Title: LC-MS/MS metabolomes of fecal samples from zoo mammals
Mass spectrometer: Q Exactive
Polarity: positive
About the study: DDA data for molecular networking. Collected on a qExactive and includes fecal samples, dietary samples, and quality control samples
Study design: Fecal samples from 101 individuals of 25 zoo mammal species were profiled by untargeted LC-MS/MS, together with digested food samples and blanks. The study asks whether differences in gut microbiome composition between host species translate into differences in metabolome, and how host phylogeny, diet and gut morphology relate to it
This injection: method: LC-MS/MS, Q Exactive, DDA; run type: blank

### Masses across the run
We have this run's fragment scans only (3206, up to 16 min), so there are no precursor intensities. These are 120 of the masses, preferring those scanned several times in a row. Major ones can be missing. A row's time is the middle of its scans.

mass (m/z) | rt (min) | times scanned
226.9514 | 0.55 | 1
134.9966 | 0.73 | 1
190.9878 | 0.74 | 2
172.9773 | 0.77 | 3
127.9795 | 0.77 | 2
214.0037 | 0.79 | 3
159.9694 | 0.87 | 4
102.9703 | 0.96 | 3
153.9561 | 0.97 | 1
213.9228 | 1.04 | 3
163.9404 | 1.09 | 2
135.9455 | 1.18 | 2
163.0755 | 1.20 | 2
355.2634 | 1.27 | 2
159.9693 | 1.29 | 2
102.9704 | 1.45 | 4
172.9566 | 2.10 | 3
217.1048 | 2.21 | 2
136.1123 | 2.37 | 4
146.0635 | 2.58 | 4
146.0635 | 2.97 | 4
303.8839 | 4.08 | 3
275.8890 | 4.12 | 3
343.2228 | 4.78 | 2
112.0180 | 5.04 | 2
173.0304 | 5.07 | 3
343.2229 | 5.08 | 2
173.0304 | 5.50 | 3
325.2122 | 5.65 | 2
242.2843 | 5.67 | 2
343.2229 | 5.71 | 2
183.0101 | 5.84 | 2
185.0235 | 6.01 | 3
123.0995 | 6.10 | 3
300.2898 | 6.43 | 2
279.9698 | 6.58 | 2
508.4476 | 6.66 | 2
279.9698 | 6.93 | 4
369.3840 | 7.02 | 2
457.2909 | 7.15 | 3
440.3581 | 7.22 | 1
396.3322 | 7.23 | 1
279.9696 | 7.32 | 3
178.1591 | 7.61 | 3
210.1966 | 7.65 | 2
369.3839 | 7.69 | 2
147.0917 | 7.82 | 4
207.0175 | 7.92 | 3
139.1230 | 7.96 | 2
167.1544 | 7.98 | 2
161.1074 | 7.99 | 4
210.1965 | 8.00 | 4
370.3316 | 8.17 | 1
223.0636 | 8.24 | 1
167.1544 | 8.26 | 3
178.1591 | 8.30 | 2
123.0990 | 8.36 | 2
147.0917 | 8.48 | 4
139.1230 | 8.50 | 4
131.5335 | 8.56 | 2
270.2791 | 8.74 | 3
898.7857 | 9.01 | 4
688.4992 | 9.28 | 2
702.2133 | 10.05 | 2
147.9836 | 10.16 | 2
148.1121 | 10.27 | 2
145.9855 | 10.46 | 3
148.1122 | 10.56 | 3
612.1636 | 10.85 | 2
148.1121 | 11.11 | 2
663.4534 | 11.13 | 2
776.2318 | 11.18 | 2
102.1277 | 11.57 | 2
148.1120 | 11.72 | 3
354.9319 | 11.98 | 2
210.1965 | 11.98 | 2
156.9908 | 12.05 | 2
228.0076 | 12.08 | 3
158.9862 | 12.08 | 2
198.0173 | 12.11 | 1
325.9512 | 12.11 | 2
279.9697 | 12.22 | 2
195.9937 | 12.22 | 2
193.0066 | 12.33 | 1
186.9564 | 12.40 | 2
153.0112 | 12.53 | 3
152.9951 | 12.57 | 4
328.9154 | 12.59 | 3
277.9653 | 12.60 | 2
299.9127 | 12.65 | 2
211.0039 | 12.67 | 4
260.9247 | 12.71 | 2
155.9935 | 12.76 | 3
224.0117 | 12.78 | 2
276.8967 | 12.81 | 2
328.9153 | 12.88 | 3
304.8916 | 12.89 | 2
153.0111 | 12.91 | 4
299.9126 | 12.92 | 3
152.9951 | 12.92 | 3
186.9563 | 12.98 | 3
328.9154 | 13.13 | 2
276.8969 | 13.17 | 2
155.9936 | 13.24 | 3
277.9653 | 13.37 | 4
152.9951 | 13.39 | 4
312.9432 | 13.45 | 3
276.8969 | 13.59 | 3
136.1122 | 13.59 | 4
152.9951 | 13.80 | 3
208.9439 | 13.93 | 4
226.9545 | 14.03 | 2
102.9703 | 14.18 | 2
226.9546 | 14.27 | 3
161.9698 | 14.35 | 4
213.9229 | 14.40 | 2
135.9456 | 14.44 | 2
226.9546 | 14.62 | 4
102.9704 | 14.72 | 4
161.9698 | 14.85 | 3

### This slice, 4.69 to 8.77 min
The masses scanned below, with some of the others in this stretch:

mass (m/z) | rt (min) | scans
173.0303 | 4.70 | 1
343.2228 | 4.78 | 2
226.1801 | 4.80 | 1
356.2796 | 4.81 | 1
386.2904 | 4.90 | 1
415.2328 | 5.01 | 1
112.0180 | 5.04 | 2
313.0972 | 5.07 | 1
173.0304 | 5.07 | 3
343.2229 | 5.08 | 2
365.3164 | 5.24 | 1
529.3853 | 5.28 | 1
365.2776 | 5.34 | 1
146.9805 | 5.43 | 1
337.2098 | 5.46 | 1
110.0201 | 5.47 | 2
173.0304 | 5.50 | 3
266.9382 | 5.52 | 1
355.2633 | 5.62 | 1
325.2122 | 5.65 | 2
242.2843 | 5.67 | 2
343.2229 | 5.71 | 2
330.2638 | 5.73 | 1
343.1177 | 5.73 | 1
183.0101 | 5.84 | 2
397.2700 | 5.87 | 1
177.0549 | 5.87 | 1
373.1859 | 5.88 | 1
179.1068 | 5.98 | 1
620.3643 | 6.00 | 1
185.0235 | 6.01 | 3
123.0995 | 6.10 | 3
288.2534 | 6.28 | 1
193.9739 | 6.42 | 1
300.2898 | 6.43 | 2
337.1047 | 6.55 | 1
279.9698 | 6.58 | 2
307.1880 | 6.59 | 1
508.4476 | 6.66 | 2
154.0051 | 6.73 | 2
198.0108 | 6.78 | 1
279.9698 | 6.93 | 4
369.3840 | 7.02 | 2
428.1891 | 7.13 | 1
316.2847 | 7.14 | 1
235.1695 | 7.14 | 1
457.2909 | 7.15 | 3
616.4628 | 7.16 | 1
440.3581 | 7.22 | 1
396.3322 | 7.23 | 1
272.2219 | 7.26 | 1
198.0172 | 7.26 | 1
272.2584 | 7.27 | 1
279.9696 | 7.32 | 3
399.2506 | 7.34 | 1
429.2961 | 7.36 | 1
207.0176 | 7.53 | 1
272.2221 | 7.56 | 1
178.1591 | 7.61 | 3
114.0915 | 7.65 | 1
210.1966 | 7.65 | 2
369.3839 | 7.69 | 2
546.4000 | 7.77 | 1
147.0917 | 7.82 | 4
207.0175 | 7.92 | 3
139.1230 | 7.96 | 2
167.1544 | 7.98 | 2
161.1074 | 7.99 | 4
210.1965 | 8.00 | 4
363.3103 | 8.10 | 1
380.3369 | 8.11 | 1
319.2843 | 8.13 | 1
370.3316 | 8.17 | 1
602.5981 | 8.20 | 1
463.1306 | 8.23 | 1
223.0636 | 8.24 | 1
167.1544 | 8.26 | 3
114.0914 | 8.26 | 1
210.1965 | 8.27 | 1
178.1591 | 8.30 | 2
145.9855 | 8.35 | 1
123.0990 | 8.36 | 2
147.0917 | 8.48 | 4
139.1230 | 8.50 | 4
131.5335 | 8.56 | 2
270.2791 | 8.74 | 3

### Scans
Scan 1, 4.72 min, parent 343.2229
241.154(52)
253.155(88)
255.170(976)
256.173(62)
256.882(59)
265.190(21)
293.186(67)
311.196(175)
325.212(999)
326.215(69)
Ion C17H31N2O5+, likely [M+H]+ of C17H30N2O5; structure open. (p = 0.90).
Structure candidates for C17H30N2O5 [M+H]+, most likely first:
- CCCCC12CN3CC(C)(CN(C1)C3C(O)C(O)C(O)CO)C2=O, p=0.21
- none of these, p=0.79
Fragment ions:
- 325.212 C17H29N2O4+
- 311.196 C16H27N2O4+
- 293.186 C16H25N2O3+
- 255.170 C13H23N2O3+
- 253.155 C13H21N2O3+
- 241.154 C12H21N2O3+

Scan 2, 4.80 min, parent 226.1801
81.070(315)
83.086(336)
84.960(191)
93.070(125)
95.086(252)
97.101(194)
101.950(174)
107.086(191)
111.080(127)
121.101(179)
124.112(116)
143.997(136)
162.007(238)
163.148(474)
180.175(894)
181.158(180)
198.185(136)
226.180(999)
The ion is C13H24NO2+. (p = 1.00).
Structure candidates, most likely first:
- 13-amino-13-oxotridecanoic acid, NC(=O)CCCCCCCCCCCC(=O)O as [M+H-H2O]+ (in silico), p=0.09
- azacyclotetradecane-2,14-dione, O=C1CCCCCCCCCCCC(=O)N1 as [M+H]+, p=0.03
- 12-(methylamino)-12-oxododecanoic acid, CNC(=O)CCCCCCCCCCC(=O)O as [M+H-H2O]+, p=0.03
- none of these, p=0.85
Fragment ions:
- 226.180 C13H24NO2+ precursor
- 198.185 C12H24NO+
- 181.158 C12H21O+
- 180.175 C12H22N+
- 163.148 C12H19+
- 124.112 C8H14N+
- 121.101 C9H13+
- 111.080 C7H11O+
- 107.086 C8H11+
- 97.101 C7H13+
- 95.086 C7H11+
- 93.070 C7H9+
- 83.086 C6H11+
- 81.070 C6H9+

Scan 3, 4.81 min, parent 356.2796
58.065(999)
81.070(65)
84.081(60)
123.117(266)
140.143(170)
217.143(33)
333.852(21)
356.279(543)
The ion is C20H38NO4+. (p = 1.00). Class: Fatty Acyls.
Fragment ions:
- 356.279 C20H38NO4+ precursor
- 140.143 C9H18N+
- 123.117 C9H15+
- 84.081 C5H10N+
- 81.070 C6H9+
- 58.065 C3H8N+

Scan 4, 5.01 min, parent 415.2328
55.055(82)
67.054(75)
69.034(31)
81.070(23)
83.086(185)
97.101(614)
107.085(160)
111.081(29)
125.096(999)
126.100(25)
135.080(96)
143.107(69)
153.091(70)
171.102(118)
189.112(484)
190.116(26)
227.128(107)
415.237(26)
The ion is C21H35O8+. (p = 0.94).
Fragment ions:
- 415.237 C21H35O8+ precursor
- 227.128 C12H19O4+
- 189.112 C9H17O4+
- 171.102 C9H15O3+
- 153.091 C9H13O2+
- 143.107 C8H15O2+
- 135.080 C9H11O+
- 125.096 C8H13O+
- 107.085 C8H11+
- 97.101 C7H13+
- 83.086 C6H11+
- 67.054 C5H7+
- 55.055 C4H7+

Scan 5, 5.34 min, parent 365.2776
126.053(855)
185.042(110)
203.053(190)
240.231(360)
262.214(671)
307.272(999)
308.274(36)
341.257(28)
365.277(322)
[M+Na]+ of C19H38N2O3: Lauramidopropyl betaine, CCCCCCCCCCCC(=O)NCCC[N+](C)(C)CC(=O)[O-], or an isomer much like it. (p = 0.93). Class: Carboxylic acids and derivatives.
Fragment ions:
- 365.277 C19H38N2NaO3+ precursor
- 307.272 C17H36N2NaO+
- 262.214 C15H29NNaO+
- 240.231 C15H30NO+
- 126.053 C4H9NNaO2+

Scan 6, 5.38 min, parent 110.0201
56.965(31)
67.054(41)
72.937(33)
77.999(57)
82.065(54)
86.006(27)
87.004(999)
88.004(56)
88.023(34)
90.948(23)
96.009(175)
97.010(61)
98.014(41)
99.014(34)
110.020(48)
Reads as inorganic or metal-containing ion. A better scan would help confirm this. (p = 0.90)

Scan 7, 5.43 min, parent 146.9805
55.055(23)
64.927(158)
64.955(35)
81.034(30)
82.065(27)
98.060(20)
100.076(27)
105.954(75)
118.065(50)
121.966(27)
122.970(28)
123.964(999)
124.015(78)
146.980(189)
Reads as inorganic or metal-containing ion. (p = 0.80)

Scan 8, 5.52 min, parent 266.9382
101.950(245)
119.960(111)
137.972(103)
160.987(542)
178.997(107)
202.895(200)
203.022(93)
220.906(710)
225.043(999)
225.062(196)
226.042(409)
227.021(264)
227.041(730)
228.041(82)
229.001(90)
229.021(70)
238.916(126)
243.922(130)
Reads as inorganic or metal-containing ion. A better scan would help confirm this. (p = 0.78)

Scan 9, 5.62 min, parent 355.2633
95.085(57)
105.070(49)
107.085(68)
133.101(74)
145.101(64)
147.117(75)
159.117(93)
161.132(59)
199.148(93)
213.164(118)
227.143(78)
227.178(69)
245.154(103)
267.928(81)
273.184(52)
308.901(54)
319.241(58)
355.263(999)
The ion is C24H35O2+. (p = 1.00). Class: Steroids and steroid derivatives.
Fragment ions:
- 355.263 C24H35O2+ precursor
- 273.184 C18H25O2+
- 245.154 C16H21O2+
- 227.143 C16H19O+
- 213.164 C16H21+
- 199.148 C15H19+
- 161.132 C12H17+
- 159.117 C12H15+
- 147.117 C11H15+
- 145.101 C11H13+
- 133.101 C10H13+
- 107.085 C8H11+
- 105.070 C8H9+
- 95.085 C7H11+

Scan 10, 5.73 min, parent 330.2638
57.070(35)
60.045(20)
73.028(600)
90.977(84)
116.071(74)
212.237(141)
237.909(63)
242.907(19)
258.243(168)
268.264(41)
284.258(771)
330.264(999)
The ion is C18H36NO4+. (p = 0.96).
Fragment ions:
- 330.264 C18H36NO4+ precursor
- 284.258 C17H34NO2+
- 268.264 C17H34NO+
- 258.243 C15H32NO2+
- 212.237 C14H30N+
- 116.071 C5H10NO2+
- 73.028 C3H5O2+
- 57.070 C4H9+

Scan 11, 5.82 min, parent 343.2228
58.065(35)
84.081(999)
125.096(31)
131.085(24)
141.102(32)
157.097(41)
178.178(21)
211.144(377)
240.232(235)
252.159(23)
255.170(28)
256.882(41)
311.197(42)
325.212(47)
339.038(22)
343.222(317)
Ion C17H31N2O5+, likely [M+H]+ of C17H30N2O5; structure open. (p = 0.82).
Fragment ions:
- 343.222 C17H31N2O5+ precursor
- 325.212 C17H29N2O4+
- 311.197 C16H27N2O4+
- 240.232 C15H30NO+
- 211.144 C11H19N2O2+
- 157.097 C7H13N2O2+
- 84.081 C5H10N+

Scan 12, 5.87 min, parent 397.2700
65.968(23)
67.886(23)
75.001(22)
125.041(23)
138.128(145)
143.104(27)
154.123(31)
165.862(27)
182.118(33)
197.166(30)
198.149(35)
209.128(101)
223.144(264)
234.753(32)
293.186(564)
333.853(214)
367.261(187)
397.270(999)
Best ion formula, uncertain: C21H37N2O5+. (p = 0.58).
Fragment ions:
- 397.270 C21H37N2O5+ precursor
- 293.186 C16H25N2O3+
- 223.144 C12H19N2O2+
- 209.128 C11H17N2O2+
- 198.149 C11H20NO2+
- 182.118 C10H16NO2+
- 154.123 C9H16NO+
- 138.128 C9H16N+

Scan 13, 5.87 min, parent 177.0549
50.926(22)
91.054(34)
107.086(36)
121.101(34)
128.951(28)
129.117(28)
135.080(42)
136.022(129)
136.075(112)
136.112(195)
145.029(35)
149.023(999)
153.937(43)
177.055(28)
The ion is C10H9O3+. Possibly formed in the source. (p = 0.91).
Fragment ions:
- 177.055 C10H9O3+ precursor
- 149.023 C8H5O3+

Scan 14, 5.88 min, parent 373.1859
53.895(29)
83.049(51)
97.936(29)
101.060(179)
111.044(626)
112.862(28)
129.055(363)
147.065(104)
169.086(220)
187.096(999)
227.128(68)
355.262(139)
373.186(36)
The ion is C18H29O8+. (p = 0.96).
Fragment ions:
- 373.186 C18H29O8+ precursor
- 227.128 C12H19O4+
- 187.096 C9H15O4+
- 169.086 C9H13O3+
- 147.065 C6H11O4+
- 129.055 C6H9O3+
- 111.044 C6H7O2+
- 101.060 C5H9O2+
- 83.049 C5H7O+

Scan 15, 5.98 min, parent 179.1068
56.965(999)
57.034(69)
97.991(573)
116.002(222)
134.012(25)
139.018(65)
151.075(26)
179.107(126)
Best ion formula, uncertain: C11H15O2+. This spectrum alone may not be enough to confirm it. Much of the strong signal is not assigned to this ion.

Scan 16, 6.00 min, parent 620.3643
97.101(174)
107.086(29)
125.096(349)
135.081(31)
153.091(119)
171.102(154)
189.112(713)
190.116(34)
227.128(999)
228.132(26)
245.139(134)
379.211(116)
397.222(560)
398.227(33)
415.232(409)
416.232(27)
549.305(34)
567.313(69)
Best ion formula, uncertain: C30H54NO12+.
Fragment ions:
- 415.232 C21H35O8+
- 397.222 C21H33O7+
- 245.139 C12H21O5+
- 227.128 C12H19O4+
- 189.112 C9H17O4+
- 171.102 C9H15O3+
- 153.091 C9H13O2+
- 125.096 C8H13O+
- 97.101 C7H13+

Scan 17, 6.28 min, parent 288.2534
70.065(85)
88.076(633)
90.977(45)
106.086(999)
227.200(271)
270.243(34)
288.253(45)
Lauryl diethanolamide, C16H33NO3, [M+H]+, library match (level 2). SMILES CCCCCCCCCCCC(=O)N(CCO)CCO The spectrum does not place double bonds or branches.
Fragment ions:
- 288.253 C16H34NO3+ precursor
- 270.243 C16H32NO2+
- 227.200 C14H27O2+
- 106.086 C4H12NO2+
- 88.076 C4H10NO+
- 70.065 C4H8N+

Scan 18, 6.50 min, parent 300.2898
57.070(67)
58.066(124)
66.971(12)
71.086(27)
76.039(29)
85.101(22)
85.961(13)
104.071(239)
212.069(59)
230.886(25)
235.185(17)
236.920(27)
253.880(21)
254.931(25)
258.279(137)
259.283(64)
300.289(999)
The ion is C18H38NO2+. (p = 1.00).
Fragment ions:
- 300.289 C18H38NO2+ precursor
- 258.279 C16H36NO+
- 104.071 C4H10NO2+
- 85.101 C6H13+
- 76.039 C2H6NO2+
- 71.086 C5H11+
- 58.066 C3H8N+
- 57.070 C4H9+

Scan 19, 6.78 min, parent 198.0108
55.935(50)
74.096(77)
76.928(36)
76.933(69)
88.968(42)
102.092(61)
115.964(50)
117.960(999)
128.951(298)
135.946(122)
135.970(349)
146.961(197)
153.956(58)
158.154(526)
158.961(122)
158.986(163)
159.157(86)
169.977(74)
Reads as inorganic or metal-containing ion. (p = 0.80)

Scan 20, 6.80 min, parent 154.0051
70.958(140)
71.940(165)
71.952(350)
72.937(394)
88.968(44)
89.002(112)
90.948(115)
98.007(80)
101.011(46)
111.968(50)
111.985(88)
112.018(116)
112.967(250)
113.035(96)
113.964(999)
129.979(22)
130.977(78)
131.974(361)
Reads as inorganic or metal-containing ion. (p = 0.80)

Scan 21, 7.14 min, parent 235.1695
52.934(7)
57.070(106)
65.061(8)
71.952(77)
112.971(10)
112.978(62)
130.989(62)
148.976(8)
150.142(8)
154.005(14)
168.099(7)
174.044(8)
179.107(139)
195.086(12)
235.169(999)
Ion C15H23O2+, likely [M+H]+ of C15H22O2; structure open. (p = 0.91).
Structure candidates for C15H22O2 [M+H]+, most likely first:
- 3,5-Ditert-butyl-4-hydroxybenzaldehyde, CC(C)(C)c1cc(C=O)cc(C(C)(C)C)c1O, p=0.22
- 3,5-Di-tert-butylsalicylaldehyde, CC(C)(C)c1cc(C=O)c(O)c(C(C)(C)C)c1, p=0.22
- 3,5-Di-tert-butylbenzoic acid, CC(C)(C)c1cc(C(=O)O)cc(C(C)(C)C)c1, p=0.08
- none of these, p=0.48
Fragment ions:
- 235.169 C15H23O2+ precursor
- 179.107 C11H15O2+
- 57.070 C4H9+

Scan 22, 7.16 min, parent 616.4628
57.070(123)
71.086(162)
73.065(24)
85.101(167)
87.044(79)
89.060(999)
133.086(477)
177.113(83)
Ion C30H66NO11+, likely [M+NH4]+ of C30H62O11; structure open. (p = 0.98).
Structure candidates for C30H62O11 [M+NH4]+, most likely first:
- CCCCCCCCCCOCCOCCOCCOCCOCCOCCOCCOCCOCCOCCO, p=0.46
- none of these, p=0.54
Fragment ions:
- 177.113 C8H17O4+
- 133.086 C6H13O3+
- 89.060 C4H9O2+
- 87.044 C4H7O2+
- 85.101 C6H13+
- 71.086 C5H11+
- 57.070 C4H9+

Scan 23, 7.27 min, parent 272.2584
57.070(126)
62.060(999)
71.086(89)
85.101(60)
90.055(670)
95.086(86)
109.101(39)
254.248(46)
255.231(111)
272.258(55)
NAE 14:0, C16H33NO2, [M+H]+; N-acylethanolamine by its class-specific fragments.
Fragment ions:
- 272.258 C16H34NO2+ precursor
- 255.231 C16H31O2+
- 254.248 C16H32NO+
- 95.086 C7H11+
- 90.055 C3H8NO2+
- 85.101 C6H13+
- 71.086 C5H11+
- 62.060 C2H8NO+
- 57.070 C4H9+

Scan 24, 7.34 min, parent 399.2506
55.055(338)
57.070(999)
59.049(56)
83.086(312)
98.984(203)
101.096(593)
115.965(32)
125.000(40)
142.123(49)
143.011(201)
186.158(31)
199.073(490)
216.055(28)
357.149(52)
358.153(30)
[M+H]+ of Tri(butoxyethyl)phosphate (C18H39O7P); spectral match. C(CCC)OCCOP(=O)(OCCOCCCC)OCCOCCCC.
Fragment ions:
- 199.073 C6H16O5P+
- 143.011 C2H8O5P+
- 125.000 C2H6O4P+
- 101.096 C6H13O+ from *CCOCCCC
- 98.984 H4O4P+
- 83.086 C6H11+
- 59.049 C3H7O+
- 57.070 C4H9+ from *CCCC
- 55.055 C4H7+

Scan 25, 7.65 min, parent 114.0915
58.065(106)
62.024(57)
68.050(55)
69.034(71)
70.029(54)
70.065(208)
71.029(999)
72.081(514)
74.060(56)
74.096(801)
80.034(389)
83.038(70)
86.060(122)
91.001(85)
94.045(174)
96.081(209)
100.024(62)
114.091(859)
The ion is C6H12NO+. (p = 0.98).
Fragment ions:
- 114.091 C6H12NO+ precursor
- 96.081 C6H10N+
- 86.060 C4H8NO+
- 74.060 C3H8NO+
- 72.081 C4H10N+
- 70.065 C4H8N+
- 70.029 C3H4NO+
- 69.034 C4H5O+
- 68.050 C4H6N+
- 58.065 C3H8N+

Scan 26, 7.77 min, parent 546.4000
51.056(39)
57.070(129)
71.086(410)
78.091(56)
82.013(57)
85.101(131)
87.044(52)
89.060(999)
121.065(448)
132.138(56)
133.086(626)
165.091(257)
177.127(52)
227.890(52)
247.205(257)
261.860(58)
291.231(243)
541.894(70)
Ion C29H56NO8+, likely [M+NH4]+ of C29H52O8; structure open. (p = 0.97). Class: Phenol ethers.
Structure candidates for C29H52O8 [M+NH4]+, most likely first:
- CCCCCCCCCc1ccc(OCCOCCOCCOCCOCCOCCOCCO)cc1, p=0.49
- CCCCCCC(C)(C)c1ccc(OCCOCCOCCOCCOCCOCCOCCO)cc1, p=0.06
- CCC(C)CCC(CC)c1ccc(OCCOCCOCCOCCOCCOCCOCCO)cc1, p=0.05
- CC(C)CCCCCCc1ccc(OCCOCCOCCOCCOCCOCCOCCO)cc1, p=0.03
- none of these, p=0.37
Fragment ions:
- 291.231 C19H31O2+
- 247.205 C17H27O+
- 177.127 C12H17O+
- 165.091 C10H13O2+
- 121.065 C8H9O+
- 87.044 C4H7O2+
- 85.101 C6H13+
- 71.086 C5H11+
- 57.070 C4H9+

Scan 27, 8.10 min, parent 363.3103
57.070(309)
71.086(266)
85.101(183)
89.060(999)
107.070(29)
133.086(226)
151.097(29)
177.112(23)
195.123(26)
Formula C20H42O5, ion [M+H]+. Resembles 3,6,9,12-Tetraoxatetracosan-1-ol (CCCCCCCCCCCCOCCOCCOCCOCCO) but not peak for peak; possibly an isomer. Chain isomers are possible.
Fragment ions:
- 195.123 C8H19O5+
- 151.097 C6H15O4+
- 107.070 C4H11O3+
- 85.101 C6H13+
- 71.086 C5H11+
- 57.070 C4H9+

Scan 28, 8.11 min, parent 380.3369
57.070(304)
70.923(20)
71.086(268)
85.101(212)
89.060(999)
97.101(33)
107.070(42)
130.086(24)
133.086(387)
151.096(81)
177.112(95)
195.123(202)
Comes out with scan 27, and the two masses fit one molecule, C20H42O5, as [M+H]+ there and [M+NH4]+ here. [M+NH4]+ of C20H42O5; probably 3,6,9,12-Tetraoxatetracosan-1-ol, CCCCCCCCCCCCOCCOCCOCCOCCO or a near isomer. (p = 0.81). Class: Organooxygen compounds.
Fragment ions:
- 195.123 C8H19O5+
- 151.096 C6H15O4+
- 107.070 C4H11O3+
- 85.101 C6H13+
- 71.086 C5H11+
- 57.070 C4H9+

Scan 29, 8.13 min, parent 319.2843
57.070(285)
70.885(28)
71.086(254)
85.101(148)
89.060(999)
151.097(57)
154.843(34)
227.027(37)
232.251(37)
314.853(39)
Neutral formula C18H38O4 ([M+H]+); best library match Triethylene Glycol Monododecyl Ether, SMILES CCCCCCCCCCCCOCCOCCOCCO. The spectrum does not place double bonds or branches.
Fragment ions:
- 151.097 C6H15O4+
- 85.101 C6H13+
- 71.086 C5H11+
- 57.070 C4H9+

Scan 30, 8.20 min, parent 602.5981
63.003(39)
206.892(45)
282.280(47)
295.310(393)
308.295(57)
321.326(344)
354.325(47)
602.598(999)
Best ion formula, uncertain: C39H76N3O+. (p = 0.62).
Structure candidates for C39H75N3O [M+H]+, most likely first:
- CCCCCCCCC=CCCCCCCCC(=O)NC(C)N1CCN=C1CCCCCCCCCCCCCCCC (in silico), p=0.19
- none of these, p=0.81
Fragment ions:
- 602.598 C39H76N3O+ precursor
- 321.326 C21H41N2+
- 308.295 C20H38NO+
- 295.310 C19H39N2+
- 282.280 C18H36NO+

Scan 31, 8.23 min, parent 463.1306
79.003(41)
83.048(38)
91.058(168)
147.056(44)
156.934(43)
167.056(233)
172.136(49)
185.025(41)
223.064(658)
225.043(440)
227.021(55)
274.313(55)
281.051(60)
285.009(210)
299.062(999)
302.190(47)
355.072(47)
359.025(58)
Reads as siloxane background ion. (p = 0.90)

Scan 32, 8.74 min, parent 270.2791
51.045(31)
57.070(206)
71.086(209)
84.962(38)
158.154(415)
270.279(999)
Ion C17H36NO+, likely [M+H]+ of C17H35NO; structure open. (p = 0.97).
Structure candidates for C17H35NO [M+H]+, most likely first:
- N,N-bis(2-ethylhexyl)formamide, CCCCC(CC)CN(C=O)CC(CC)CCCC, p=0.28
- N,N-dioctylformamide, CCCCCCCCN(C=O)CCCCCCCC, p=0.06
- N-octylnonanamide, CCCCCCCCNC(=O)CCCCCCCC, p=0.04
- none of these, p=0.62
Fragment ions:
- 270.279 C17H36NO+ precursor
- 158.154 C9H20NO+
- 71.086 C5H11+
- 57.070 C4H9+

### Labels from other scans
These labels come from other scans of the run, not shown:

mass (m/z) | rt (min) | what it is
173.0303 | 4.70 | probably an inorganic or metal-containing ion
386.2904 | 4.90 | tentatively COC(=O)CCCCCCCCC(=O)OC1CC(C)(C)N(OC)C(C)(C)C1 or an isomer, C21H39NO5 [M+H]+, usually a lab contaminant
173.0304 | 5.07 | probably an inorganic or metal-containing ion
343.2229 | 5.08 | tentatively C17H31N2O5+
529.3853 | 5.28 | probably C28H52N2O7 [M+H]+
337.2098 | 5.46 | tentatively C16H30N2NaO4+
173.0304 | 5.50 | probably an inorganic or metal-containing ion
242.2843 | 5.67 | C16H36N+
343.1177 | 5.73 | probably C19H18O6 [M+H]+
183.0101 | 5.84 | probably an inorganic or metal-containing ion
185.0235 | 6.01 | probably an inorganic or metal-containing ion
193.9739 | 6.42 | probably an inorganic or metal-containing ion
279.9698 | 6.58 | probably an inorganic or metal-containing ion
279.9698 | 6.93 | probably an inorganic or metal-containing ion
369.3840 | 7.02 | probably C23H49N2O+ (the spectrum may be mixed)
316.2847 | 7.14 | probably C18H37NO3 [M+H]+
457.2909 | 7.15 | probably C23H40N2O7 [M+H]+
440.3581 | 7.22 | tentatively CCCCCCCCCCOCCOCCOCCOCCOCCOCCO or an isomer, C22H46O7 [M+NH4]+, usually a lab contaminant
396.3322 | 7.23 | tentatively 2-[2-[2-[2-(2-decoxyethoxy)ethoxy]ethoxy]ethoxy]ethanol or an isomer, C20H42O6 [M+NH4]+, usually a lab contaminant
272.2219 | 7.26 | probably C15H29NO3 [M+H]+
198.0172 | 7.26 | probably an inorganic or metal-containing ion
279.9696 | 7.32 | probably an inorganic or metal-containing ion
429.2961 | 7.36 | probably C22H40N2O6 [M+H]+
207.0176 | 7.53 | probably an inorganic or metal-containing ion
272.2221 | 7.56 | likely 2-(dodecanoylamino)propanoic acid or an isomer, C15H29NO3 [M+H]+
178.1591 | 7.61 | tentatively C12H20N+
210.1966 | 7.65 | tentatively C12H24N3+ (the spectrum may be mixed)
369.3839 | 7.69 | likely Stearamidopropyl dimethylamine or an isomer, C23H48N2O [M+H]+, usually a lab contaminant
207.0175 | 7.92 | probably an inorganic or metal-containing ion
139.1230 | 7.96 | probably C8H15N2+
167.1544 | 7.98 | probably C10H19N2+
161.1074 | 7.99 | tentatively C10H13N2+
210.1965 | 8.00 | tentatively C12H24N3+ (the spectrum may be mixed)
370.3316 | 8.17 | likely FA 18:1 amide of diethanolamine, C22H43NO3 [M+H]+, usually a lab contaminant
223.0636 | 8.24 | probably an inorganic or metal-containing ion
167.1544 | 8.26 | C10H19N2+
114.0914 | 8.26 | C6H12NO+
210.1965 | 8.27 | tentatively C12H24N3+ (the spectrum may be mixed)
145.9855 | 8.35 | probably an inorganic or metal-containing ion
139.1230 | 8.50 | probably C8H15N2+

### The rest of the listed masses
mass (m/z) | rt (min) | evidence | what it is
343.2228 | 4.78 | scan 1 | probably C17H30N2O5 [M+H]+
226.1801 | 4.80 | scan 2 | C13H24NO2+
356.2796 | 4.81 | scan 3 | C20H38NO4+
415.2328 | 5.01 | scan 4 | C21H35O8+
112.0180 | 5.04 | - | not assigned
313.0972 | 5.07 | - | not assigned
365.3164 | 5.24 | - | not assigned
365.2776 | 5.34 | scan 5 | Lauramidopropyl betaine or an isomer, C19H38N2O3 [M+Na]+, usually a lab contaminant
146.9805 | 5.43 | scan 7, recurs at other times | probably an inorganic or metal-containing ion (perhaps background, or a peak's tail)
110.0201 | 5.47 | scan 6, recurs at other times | probably an inorganic or metal-containing ion (perhaps background, or a peak's tail)
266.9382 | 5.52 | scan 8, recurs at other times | probably an inorganic or metal-containing ion (perhaps background, or a peak's tail)
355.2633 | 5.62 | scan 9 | C24H35O2+
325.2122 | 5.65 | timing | probably [M+H-H2O]+ of the molecule that gives 343.2229 (C17H30N2O5)
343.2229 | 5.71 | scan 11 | probably C17H30N2O5 [M+H]+
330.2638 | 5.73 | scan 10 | C18H36NO4+
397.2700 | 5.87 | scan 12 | tentatively C21H37N2O5+
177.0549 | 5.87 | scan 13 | probably C10H9O3+
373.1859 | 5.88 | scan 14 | C18H29O8+
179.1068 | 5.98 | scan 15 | tentatively C11H15O2+ (the spectrum may be mixed)
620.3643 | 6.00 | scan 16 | tentatively C30H54NO12+
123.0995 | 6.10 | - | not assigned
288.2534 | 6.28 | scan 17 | putatively Lauryl diethanolamide or an isomer, C16H33NO3 [M+H]+, usually a lab contaminant
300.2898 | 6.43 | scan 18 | C18H38NO2+
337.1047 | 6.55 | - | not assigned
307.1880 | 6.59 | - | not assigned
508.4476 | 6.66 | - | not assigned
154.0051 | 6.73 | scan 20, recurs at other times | probably an inorganic or metal-containing ion (perhaps background, or a peak's tail)
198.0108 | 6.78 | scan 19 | probably an inorganic or metal-containing ion
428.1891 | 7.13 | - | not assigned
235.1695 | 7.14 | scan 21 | probably C15H22O2 [M+H]+
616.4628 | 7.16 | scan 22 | probably C30H62O11 [M+NH4]+, in a PEG-type series, so probably a contaminant
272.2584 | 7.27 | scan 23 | NAE 14:0, C16H33NO2 [M+H]+
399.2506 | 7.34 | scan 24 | putatively Tri(butoxyethyl)phosphate, C18H39O7P [M+H]+, usually a lab contaminant
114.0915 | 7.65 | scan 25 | C6H12NO+
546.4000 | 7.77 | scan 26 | probably C29H52O8 [M+NH4]+
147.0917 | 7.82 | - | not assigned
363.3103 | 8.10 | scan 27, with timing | probably [M+H]+ of the molecule that gives 380.3369 (likely 3,6,9,12-Tetraoxatetracosan-1-ol or an isomer), usually a lab contaminant
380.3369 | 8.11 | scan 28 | likely 3,6,9,12-Tetraoxatetracosan-1-ol or an isomer, C20H42O5 [M+NH4]+, usually a lab contaminant
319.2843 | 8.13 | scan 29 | putatively Triethylene Glycol Monododecyl Ether or an isomer, C18H38O4 [M+H]+, usually a lab contaminant
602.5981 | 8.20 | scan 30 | tentatively C39H76N3O+
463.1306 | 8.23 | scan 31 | probably a siloxane background ion
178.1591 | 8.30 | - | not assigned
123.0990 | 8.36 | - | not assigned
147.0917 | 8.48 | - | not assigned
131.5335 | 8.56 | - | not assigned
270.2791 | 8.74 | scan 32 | probably C17H35NO [M+H]+

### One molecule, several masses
- At 5.71 min, 2 masses probably come from one molecule, C17H30N2O5: 343.2229 [M+H]+ and 325.2122 [M+H-H2O]+.
- At 8.11 min, 2 masses probably come from one molecule, likely 3,6,9,12-Tetraoxatetracosan-1-ol or an isomer (C20H42O5), usually a lab contaminant: 380.3369 [M+NH4]+ and 363.3103 [M+H]+.